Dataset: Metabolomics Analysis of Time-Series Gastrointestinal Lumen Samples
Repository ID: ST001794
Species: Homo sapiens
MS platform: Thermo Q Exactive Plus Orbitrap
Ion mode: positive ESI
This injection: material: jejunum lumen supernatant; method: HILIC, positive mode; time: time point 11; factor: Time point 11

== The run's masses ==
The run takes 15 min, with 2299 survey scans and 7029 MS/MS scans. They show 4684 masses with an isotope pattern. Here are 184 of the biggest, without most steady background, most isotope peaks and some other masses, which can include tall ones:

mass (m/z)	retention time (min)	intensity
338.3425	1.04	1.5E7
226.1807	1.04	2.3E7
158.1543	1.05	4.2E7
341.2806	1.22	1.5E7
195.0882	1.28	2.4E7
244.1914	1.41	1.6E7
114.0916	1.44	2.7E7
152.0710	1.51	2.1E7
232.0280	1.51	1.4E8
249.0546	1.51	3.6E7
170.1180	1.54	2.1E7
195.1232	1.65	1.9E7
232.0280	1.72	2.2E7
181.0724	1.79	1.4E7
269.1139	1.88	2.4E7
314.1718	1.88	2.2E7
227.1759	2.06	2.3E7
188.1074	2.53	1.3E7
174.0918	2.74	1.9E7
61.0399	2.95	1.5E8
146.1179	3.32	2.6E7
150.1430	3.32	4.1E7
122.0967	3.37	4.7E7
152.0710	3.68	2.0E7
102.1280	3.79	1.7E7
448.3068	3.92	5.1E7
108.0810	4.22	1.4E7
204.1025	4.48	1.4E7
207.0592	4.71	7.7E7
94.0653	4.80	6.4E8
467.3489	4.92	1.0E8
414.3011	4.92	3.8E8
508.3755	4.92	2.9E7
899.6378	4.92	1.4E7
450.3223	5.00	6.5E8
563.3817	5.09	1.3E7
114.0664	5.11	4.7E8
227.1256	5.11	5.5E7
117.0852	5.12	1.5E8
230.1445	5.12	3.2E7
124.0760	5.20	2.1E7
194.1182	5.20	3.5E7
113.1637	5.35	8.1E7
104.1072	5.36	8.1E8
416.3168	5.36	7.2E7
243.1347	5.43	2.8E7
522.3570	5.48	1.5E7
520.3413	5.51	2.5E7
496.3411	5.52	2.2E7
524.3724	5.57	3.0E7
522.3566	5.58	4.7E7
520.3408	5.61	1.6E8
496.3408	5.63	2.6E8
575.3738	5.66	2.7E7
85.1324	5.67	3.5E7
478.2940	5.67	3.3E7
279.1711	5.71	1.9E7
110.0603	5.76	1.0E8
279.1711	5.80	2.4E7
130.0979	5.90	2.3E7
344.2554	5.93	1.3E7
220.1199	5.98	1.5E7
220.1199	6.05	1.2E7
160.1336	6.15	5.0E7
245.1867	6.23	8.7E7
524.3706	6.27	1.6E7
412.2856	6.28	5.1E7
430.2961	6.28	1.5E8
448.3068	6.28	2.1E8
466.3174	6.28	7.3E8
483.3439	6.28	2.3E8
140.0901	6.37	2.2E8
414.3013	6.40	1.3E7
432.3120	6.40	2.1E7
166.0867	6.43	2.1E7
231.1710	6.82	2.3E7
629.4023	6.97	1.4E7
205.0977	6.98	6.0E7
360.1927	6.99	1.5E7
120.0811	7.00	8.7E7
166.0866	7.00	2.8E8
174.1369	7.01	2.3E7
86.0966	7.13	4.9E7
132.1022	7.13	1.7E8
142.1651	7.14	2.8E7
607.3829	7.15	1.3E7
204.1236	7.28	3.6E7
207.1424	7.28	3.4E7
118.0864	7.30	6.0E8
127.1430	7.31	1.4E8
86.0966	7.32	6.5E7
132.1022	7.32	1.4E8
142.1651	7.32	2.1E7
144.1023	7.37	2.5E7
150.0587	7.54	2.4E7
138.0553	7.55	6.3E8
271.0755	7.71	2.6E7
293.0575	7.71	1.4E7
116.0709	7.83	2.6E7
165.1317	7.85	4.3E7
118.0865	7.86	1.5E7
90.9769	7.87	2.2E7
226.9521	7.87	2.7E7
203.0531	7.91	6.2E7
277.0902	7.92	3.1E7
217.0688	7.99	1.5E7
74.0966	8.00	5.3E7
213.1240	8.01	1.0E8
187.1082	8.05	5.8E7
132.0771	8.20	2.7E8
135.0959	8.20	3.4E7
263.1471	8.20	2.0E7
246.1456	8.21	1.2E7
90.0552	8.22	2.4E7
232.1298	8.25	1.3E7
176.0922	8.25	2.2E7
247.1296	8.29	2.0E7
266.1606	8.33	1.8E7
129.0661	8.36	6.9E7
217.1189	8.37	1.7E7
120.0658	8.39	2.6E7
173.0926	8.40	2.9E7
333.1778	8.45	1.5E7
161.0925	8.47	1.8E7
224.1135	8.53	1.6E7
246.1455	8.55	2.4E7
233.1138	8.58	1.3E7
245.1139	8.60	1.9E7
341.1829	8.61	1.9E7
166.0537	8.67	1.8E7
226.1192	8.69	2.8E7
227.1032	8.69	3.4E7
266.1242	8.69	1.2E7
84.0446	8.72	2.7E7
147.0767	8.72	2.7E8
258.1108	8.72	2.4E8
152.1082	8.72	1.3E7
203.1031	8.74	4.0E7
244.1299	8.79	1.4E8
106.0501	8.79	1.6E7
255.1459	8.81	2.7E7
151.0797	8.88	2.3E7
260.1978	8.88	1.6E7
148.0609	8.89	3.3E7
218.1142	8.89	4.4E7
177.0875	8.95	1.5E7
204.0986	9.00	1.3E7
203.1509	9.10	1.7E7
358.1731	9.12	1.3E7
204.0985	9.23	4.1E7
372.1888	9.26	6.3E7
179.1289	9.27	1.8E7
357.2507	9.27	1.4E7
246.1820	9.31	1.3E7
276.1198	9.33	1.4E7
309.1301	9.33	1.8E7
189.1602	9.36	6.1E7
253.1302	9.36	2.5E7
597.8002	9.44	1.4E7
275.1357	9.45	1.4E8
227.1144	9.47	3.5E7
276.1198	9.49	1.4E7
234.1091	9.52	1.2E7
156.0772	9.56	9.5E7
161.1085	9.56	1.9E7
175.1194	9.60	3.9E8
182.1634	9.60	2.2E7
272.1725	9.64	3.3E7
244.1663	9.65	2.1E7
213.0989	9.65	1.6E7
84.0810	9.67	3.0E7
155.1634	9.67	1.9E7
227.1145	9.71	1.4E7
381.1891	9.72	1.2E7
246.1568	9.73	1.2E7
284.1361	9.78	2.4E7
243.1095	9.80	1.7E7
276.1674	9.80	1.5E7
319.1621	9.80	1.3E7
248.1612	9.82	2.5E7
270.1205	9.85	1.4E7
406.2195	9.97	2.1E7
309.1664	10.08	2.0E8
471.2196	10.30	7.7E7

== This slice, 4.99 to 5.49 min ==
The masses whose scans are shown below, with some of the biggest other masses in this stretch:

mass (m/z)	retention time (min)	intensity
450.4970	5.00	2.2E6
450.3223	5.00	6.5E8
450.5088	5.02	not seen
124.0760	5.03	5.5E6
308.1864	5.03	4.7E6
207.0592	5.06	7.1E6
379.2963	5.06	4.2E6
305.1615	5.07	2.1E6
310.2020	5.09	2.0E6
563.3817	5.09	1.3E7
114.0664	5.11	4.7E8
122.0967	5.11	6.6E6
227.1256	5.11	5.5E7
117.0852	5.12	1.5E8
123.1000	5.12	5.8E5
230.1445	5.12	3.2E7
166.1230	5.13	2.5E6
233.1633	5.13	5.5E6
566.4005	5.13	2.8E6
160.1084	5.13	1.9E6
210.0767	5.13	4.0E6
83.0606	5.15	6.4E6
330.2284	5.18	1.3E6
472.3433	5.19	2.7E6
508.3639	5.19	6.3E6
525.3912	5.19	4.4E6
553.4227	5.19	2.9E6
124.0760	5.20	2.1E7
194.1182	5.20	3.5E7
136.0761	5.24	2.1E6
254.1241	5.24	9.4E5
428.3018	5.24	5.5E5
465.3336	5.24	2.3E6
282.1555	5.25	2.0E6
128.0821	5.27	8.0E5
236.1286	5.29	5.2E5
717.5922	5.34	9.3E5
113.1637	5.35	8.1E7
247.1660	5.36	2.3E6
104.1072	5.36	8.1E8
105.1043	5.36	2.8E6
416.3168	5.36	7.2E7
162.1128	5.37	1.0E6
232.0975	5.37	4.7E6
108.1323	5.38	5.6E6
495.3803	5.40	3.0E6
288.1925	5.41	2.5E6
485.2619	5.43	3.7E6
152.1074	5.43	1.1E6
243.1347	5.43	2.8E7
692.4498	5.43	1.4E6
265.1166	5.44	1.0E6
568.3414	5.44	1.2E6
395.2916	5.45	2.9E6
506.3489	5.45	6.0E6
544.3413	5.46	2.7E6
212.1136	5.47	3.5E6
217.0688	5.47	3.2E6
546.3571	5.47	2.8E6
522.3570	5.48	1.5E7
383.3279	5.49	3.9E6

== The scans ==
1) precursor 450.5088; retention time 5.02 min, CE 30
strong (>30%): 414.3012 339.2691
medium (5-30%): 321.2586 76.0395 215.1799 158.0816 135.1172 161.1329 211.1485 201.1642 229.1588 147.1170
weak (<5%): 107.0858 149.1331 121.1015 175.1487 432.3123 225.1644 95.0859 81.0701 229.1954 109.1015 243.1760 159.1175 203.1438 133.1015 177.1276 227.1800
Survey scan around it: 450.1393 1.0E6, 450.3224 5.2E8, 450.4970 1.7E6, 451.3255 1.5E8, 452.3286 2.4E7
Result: Small ions: 161.1329 C12H17+, 158.0816 C7H12NO3+, 147.1170 C11H15+, 135.1172 C10H15+, 76.0395 C2H6NO2+. No confident formula. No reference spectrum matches.

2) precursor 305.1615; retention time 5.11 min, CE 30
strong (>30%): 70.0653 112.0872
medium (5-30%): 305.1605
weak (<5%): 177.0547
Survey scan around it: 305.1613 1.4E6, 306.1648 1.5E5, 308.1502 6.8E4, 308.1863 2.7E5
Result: Ion formula probably C15H21N4O3+.
Peak assignments:
  m/z 70.0653 C4H8N+
  m/z 112.0872 C5H10N3+
  m/z 305.1605 C15H21N4O3+ precursor
Possible structures for C15H20N4O3 [M+H]+ (probability):
  COc1cc(C=CC(=O)NC2CCCN2C(=N)N)ccc1O (in silico) (13%)
  none of these (87%)

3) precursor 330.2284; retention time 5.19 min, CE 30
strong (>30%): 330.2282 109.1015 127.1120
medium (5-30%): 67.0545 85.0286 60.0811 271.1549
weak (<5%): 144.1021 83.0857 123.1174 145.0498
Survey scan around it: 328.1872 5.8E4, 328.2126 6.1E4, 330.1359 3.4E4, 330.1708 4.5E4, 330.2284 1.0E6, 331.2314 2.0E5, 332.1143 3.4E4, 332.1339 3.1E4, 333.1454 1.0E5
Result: C17H32NO5+; most likely C17H31NO5 as [M+H]+. No structure assigned.
Peak assignments:
  m/z 60.0811 C3H10N+
  m/z 67.0545 C5H7+
  m/z 85.0286 C4H5O2+
  m/z 109.1015 C8H13+
  m/z 127.1120 C8H15O+
  m/z 144.1021 C7H14NO2+
  m/z 271.1549 C14H23O5+
  m/z 330.2282 C17H32NO5+ precursor

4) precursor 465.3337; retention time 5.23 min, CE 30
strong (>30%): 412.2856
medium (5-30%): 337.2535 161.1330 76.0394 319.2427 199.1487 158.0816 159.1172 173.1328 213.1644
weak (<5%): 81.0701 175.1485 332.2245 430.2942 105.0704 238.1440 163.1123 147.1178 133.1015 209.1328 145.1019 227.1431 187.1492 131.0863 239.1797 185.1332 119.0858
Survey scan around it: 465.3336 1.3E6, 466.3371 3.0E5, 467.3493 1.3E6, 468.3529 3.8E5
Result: Composition C26H45N2O5+; not identified further. Class: Steroids and steroid derivatives.
Peak assignments:
  m/z 76.0394 C2H6NO2+
  m/z 81.0701 C6H9+
  m/z 158.0816 C7H12NO3+
  m/z 159.1172 C12H15+
  m/z 161.1330 C12H17+
  m/z 173.1328 C13H17+
  m/z 175.1485 C13H19+
  m/z 199.1487 C15H19+
  m/z 213.1644 C16H21+
  m/z 319.2427 C24H31+
  m/z 337.2535 C24H33O+
  m/z 412.2856 C26H38NO3+
Possible structures for C26H41NO5 [M+NH4]+ (probability):
  CC(CCC(=O)NCC(=O)O)C1CCC2C3C(O)C=C4CC(O)CCC4(C)C3CCC12C (37%)
  none of these (63%)

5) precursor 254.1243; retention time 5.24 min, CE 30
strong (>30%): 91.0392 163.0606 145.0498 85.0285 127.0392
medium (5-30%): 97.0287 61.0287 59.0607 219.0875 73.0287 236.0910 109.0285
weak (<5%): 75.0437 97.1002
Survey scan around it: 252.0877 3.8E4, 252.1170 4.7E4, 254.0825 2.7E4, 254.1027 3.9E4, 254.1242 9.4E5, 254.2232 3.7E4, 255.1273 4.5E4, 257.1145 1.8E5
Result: C9H20NO7+; most likely C9H16O7 as [M+NH4]+. No structure assigned.
Peak assignments:
  m/z 61.0287 C2H5O2+
  m/z 73.0287 C3H5O2+
  m/z 75.0437 C3H7O2+
  m/z 85.0285 C4H5O2+
  m/z 91.0392 C3H7O3+
  m/z 97.0287 C5H5O2+
  m/z 109.0285 C6H5O2+
  m/z 127.0392 C6H7O3+
  m/z 145.0498 C6H9O4+
  m/z 163.0606 C6H11O5+
  m/z 219.0875 C9H15O6+
Possible structures for C9H16O7 [M+NH4]+ (probability):
  CC(=O)COC1OC(CO)C(O)C(O)C1O (14%)
  2-(hydroxymethyl)-6-(oxiran-2-ylmethoxy)oxane-3,4,5-triol, OCC1OC(OCC2CO2)C(O)C(O)C1O (8%)
  COC1COC2C(O1)OC(CO)C(O)C2O (3%)
  none of these (75%)

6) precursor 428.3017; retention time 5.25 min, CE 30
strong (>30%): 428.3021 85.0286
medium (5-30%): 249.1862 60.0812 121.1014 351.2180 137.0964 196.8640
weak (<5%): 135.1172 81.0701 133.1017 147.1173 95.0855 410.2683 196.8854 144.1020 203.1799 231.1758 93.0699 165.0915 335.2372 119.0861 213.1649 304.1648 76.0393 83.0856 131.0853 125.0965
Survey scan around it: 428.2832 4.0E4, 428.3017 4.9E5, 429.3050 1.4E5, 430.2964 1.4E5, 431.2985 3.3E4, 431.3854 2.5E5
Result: [M+H]+ of CAR 16:2;O2, C23H41NO6 (rule-based lipid annotation). The places of the oxygens and of any double bond are not determined.
Peak assignments:
  m/z 60.0812 C3H10N+
  m/z 76.0393 C2H6NO2+
  m/z 81.0701 C6H9+
  m/z 83.0856 C6H11+
  m/z 85.0286 C4H5O2+
  m/z 93.0699 C7H9+
  m/z 95.0855 C7H11+
  m/z 119.0861 C9H11+
  m/z 121.1014 C9H13+
  m/z 125.0965 C8H13O+
  m/z 131.0853 C10H11+
  m/z 133.1017 C10H13+
  m/z 135.1172 C10H15+
  m/z 137.0964 C9H13O+
  m/z 144.1020 C7H14NO2+
  m/z 147.1173 C11H15+
  m/z 165.0915 C10H13O2+
  m/z 203.1799 C15H23+
  m/z 213.1649 C16H21+
  m/z 231.1758 C16H23O+
  m/z 249.1862 C16H25O2+
  m/z 351.2180 C20H31O5+
  m/z 428.3021 C23H42NO6+ precursor

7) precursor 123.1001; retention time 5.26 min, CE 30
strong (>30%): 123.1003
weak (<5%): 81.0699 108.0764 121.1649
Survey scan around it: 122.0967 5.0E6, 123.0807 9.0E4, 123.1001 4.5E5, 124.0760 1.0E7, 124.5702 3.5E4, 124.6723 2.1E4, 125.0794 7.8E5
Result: Composition C8H12N+; not identified further. The selected precursor is its M+1 isotope peak.

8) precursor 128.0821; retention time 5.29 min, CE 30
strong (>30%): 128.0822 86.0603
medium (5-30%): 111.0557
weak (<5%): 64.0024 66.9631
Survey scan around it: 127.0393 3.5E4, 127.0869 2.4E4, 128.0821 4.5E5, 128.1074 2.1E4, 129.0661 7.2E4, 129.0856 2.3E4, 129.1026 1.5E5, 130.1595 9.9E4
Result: Composition C5H10N3O+; not identified further.
Peak assignments:
  m/z 86.0603 C4H8NO+
  m/z 111.0557 C5H7N2O+
  m/z 128.0822 C5H10N3O+ precursor

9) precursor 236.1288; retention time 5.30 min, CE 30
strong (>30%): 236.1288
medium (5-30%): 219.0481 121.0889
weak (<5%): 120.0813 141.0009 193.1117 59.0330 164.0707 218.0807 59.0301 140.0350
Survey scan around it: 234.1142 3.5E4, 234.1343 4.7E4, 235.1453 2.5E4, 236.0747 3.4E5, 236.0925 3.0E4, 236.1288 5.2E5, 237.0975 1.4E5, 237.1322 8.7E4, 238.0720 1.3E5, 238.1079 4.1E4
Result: Small ions: 140.0350 C6H6NO3+, 120.0813 C8H10N+. Possible markers: 120.0813 (phenylalanine immonium). No confident formula. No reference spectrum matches.

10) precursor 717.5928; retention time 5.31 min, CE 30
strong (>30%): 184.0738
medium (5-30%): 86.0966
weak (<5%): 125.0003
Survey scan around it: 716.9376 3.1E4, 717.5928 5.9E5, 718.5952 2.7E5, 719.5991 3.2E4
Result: Tentatively the lipid SM 35:1;O2 (C40H82N2O6P, [M]+).
Peak assignments:
  m/z 86.0966 C5H12N+
  m/z 184.0738 C5H15NO4P+

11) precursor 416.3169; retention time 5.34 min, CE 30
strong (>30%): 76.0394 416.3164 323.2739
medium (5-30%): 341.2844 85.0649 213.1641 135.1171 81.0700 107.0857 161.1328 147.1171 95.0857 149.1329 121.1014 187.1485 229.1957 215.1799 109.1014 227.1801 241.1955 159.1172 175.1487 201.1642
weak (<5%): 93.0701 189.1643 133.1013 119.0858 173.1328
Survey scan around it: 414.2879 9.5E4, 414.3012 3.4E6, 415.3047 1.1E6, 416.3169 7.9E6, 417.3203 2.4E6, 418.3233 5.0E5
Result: Composition C26H42NO3+; not identified further.
Peak assignments:
  m/z 76.0394 C2H6NO2+
  m/z 81.0700 C6H9+
  m/z 85.0649 C5H9O+
  m/z 93.0701 C7H9+
  m/z 95.0857 C7H11+
  m/z 107.0857 C8H11+
  m/z 109.1014 C8H13+
  m/z 119.0858 C9H11+
  m/z 121.1014 C9H13+
  m/z 133.1013 C10H13+
  m/z 135.1171 C10H15+
  m/z 147.1171 C11H15+
  m/z 149.1329 C11H17+
  m/z 159.1172 C12H15+
  m/z 161.1328 C12H17+
  m/z 175.1487 C13H19+
  m/z 187.1485 C14H19+
  m/z 189.1643 C14H21+
  m/z 201.1642 C15H21+
  m/z 213.1641 C16H21+
  m/z 215.1799 C16H23+
  m/z 227.1801 C17H23+
  m/z 229.1957 C17H25+
  m/z 241.1955 C18H25+
  m/z 323.2739 C24H35+
  m/z 341.2844 C24H37O+
  m/z 416.3164 C26H42NO3+ precursor

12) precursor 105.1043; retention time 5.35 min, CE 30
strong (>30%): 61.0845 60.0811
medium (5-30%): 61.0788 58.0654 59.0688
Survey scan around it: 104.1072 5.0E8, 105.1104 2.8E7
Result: Small ions: 60.0811 C3H10N+, 58.0654 C3H8N+. No confident formula. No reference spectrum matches. The spectrum may be mixed.

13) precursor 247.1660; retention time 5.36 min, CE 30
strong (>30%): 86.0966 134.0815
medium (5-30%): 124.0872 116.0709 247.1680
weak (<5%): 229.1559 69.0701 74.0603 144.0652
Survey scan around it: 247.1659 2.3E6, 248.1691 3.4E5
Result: C11H23N2O4+; most likely C11H22N2O4 as [M+H]+. No structure assigned.
Peak assignments:
  m/z 69.0701 C5H9+
  m/z 86.0966 C5H12N+
  m/z 116.0709 C5H10NO2+
  m/z 134.0815 C5H12NO3+
  m/z 229.1559 C11H21N2O3+
  m/z 247.1680 C11H23N2O4+ precursor
Possible structures for C11H22N2O4 [M+H]+ (probability):
  CCC(C)C(N)C(=O)NC(C(=O)OC)C(C)O (in silico) (10%)
  none of these (90%)

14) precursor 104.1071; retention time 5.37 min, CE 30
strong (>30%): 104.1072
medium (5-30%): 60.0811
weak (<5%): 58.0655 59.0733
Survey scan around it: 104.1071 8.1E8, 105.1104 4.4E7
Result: Composition C5H14NO+; not identified further. Class: Organonitrogen compounds. Possibly formed in the source.
Peak assignments:
  m/z 58.0655 C3H8N+
  m/z 60.0811 C3H10N+
  m/z 104.1072 C5H14NO+ precursor

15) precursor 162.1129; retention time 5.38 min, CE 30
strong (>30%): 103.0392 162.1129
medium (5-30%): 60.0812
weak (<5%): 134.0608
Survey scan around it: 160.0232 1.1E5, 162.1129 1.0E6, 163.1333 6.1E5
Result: Composition C7H16NO3+; not identified further.
Peak assignments:
  m/z 60.0812 C3H10N+
  m/z 103.0392 C4H7O3+
  m/z 162.1129 C7H16NO3+ precursor

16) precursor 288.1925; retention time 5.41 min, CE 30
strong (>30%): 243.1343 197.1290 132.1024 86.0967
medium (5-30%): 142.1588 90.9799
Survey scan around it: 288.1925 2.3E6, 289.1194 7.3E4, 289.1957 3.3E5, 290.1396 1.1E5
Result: Composition C13H26N3O4+; not identified further.
Peak assignments:
  m/z 86.0967 C5H12N+
  m/z 132.1024 C6H14NO2+
  m/z 142.1588 C9H20N+
  m/z 197.1290 C10H17N2O2+
  m/z 243.1343 C11H19N2O4+

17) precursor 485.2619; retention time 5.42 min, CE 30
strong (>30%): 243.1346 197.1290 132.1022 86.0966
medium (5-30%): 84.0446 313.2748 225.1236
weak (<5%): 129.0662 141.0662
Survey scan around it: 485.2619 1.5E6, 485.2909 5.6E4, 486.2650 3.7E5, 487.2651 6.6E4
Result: Ion formula probably C22H37N4O8+.
Peak assignments:
  m/z 84.0446 C4H6NO+
  m/z 86.0966 C5H12N+
  m/z 129.0662 C5H9N2O2+
  m/z 132.1022 C6H14NO2+
  m/z 197.1290 C10H17N2O2+
  m/z 225.1236 C11H17N2O3+
  m/z 243.1346 C11H19N2O4+
  m/z 313.2748 C19H37O3+

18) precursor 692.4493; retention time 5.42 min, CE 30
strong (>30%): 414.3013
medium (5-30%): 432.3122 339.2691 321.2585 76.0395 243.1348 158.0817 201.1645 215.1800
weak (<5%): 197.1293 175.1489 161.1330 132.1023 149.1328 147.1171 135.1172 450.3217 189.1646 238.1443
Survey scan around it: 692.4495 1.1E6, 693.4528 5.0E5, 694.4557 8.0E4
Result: Ion formula probably C37H62N3O9+.
Peak assignments:
  m/z 76.0395 C2H6NO2+
  m/z 158.0817 C7H12NO3+
  m/z 197.1293 C10H17N2O2+
  m/z 201.1645 C15H21+
  m/z 215.1800 C16H23+
  m/z 243.1348 C11H19N2O4+
  m/z 321.2585 C24H33+
  m/z 339.2691 C24H35O+
  m/z 414.3013 C26H40NO3+
  m/z 432.3122 C26H42NO4+

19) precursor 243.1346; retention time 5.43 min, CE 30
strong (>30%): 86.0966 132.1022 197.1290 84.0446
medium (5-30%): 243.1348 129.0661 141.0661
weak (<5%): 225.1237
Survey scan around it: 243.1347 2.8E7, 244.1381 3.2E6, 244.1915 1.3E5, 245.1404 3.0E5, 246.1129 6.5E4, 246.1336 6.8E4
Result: Composition C11H19N2O4+; not identified further. Possibly formed in the source.
Peak assignments:
  m/z 84.0446 C4H6NO+
  m/z 86.0966 C5H12N+
  m/z 129.0661 C5H9N2O2+
  m/z 132.1022 C6H14NO2+
  m/z 141.0661 C6H9N2O2+
  m/z 197.1290 C10H17N2O2+
  m/z 243.1348 C11H19N2O4+ precursor

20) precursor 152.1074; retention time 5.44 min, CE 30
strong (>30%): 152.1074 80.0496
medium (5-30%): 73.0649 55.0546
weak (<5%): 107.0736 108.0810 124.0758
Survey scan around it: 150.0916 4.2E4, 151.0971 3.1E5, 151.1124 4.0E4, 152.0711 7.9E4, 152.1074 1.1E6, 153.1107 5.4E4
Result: C9H14NO+; most likely C9H14NO as [M]+. No structure assigned.
Peak assignments:
  m/z 55.0546 C4H7+
  m/z 73.0649 C4H9O+
  m/z 80.0496 C5H6N+
  m/z 152.1074 C9H14NO+ precursor
Possible structures for C9H14NO [M]+ (probability):
  4-pyridin-1-ium-1-ylbutan-1-ol, OCCCC[n+]1ccccc1 (11%)
  CC(O)CC[n+]1ccccc1 (in silico) (6%)
  1-pyridin-1-ium-1-ylbutan-2-ol, CCC(O)C[n+]1ccccc1 (3%)
  none of these (80%)

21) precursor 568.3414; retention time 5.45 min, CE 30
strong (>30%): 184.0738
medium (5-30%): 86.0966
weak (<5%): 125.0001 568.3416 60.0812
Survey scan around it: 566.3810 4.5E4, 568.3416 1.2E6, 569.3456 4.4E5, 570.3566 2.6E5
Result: Probably LPC 22:6, C30H50NO7P, as [M+H]+.
Peak assignments:
  m/z 86.0966 C5H12N+
  m/z 184.0738 C5H15NO4P+
  m/z 568.3416 C30H51NO7P+ precursor

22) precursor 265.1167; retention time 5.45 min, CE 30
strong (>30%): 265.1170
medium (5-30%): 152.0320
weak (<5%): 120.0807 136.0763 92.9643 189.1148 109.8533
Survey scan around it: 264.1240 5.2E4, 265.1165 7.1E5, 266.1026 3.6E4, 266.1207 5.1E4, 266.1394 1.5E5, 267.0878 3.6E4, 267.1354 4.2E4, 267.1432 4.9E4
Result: Appears at about the same time as scan 19, and the two masses fit one molecule, C11H18N2O4, as [M+H]+ there and [M+Na]+ here. The ion is then C11H18N2NaO4+.
Peak assignments:
  m/z 120.0807 C8H10N+
  m/z 136.0763 C8H10NO+
  m/z 152.0320 C5H7NNaO3+
  m/z 265.1170 C11H18N2NaO4+ precursor

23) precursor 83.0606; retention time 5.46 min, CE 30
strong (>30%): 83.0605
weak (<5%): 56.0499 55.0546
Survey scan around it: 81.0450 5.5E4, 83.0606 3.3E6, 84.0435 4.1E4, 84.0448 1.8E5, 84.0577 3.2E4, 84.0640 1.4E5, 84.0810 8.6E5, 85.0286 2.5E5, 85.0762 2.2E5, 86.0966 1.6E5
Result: C4H7N2+; most likely C4H6N2 as [M+H]+. No structure assigned. This scan alone may not settle the call.
Peak assignments:
  m/z 56.0499 C3H6N+
  m/z 83.0605 C4H7N2+ precursor
Possible structures for C4H6N2 [M+H]+ (probability):
  Fomepizole, Cc1cn[nH]c1 (31%)
  4-methylimidazole, Cc1cnc[nH]1 (5%)
  N-methylpyrazole, Cn1cccn1 (3%)
  5-methyl-1H-pyrazole, Cc1ccn[nH]1 (3%)
  1-Methylimidazole, Cn1ccnc1 (3%)
  none of these (55%)

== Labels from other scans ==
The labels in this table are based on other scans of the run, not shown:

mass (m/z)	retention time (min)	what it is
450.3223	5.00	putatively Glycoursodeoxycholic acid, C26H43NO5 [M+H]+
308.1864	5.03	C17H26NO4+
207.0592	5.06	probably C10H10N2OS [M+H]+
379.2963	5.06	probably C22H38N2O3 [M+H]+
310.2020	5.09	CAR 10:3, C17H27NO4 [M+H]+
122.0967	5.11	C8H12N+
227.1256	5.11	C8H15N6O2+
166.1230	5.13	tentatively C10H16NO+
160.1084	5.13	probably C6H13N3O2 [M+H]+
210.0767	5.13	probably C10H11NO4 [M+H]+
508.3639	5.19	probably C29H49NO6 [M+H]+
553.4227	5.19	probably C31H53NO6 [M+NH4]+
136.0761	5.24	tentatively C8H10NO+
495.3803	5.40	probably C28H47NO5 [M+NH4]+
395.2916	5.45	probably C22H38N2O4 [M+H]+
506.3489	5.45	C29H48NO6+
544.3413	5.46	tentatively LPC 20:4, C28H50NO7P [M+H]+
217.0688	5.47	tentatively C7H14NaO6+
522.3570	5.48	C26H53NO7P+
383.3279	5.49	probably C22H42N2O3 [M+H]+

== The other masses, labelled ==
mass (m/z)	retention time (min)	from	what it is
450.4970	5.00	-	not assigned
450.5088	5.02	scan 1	not assigned
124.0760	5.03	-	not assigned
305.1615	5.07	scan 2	tentatively C15H21N4O3+
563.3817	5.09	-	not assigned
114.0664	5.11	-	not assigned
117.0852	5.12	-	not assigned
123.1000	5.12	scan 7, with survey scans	probably an isotope peak of 122.0967
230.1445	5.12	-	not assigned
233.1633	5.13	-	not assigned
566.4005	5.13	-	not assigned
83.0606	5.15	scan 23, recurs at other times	probably C4H6N2 [M+H]+ (perhaps background, or a peak's tail)
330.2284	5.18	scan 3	probably C17H31NO5 [M+H]+
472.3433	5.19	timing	probably [M+H-2H2O]+ of the molecule that gives 508.3639 (C29H49NO6)
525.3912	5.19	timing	probably [M+NH4]+ of the molecule that gives 508.3639 (C29H49NO6)
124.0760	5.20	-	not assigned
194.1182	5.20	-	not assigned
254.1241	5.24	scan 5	probably C9H16O7 [M+NH4]+
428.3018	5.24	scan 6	CAR 16:2;O2, C23H41NO6 [M+H]+
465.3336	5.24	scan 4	C26H45N2O5+
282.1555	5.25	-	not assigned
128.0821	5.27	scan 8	C5H10N3O+
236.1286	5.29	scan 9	not assigned
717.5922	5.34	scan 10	tentatively SM 35:1;O2, C40H82N2O6P [M]+
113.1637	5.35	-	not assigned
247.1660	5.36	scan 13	probably C11H22N2O4 [M+H]+
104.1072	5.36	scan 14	C5H14NO+
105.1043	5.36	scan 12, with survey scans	probably an isotope peak of 104.1072
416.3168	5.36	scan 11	C26H42NO3+
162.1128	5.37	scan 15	C7H16NO3+
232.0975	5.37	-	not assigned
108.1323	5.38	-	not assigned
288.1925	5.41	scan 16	C13H26N3O4+
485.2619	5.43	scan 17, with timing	probably [2M+H]+ of the molecule that gives 265.1166 (C11H18N2O4)
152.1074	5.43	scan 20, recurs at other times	probably C9H14NO [M]+ (perhaps background, or a peak's tail)
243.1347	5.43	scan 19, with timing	probably [M+H]+ of the molecule that gives 265.1166 (C11H18N2O4)
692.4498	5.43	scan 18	tentatively C37H62N3O9+
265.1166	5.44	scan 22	probably C11H18N2O4 [M+Na]+
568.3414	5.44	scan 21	likely LPC 22:6, C30H50NO7P [M+H]+
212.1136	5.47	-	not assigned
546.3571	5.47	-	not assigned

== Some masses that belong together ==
- At 5.19 min, 3 masses probably come from one molecule, C29H49NO6: 508.3639 [M+H]+, 525.3912 [M+NH4]+ and 472.3433 [M+H-2H2O]+.
- At 5.44 min, 3 masses probably come from one molecule, C11H18N2O4: 265.1166 [M+Na]+, 243.1347 [M+H]+ and 485.2619 [2M+H]+.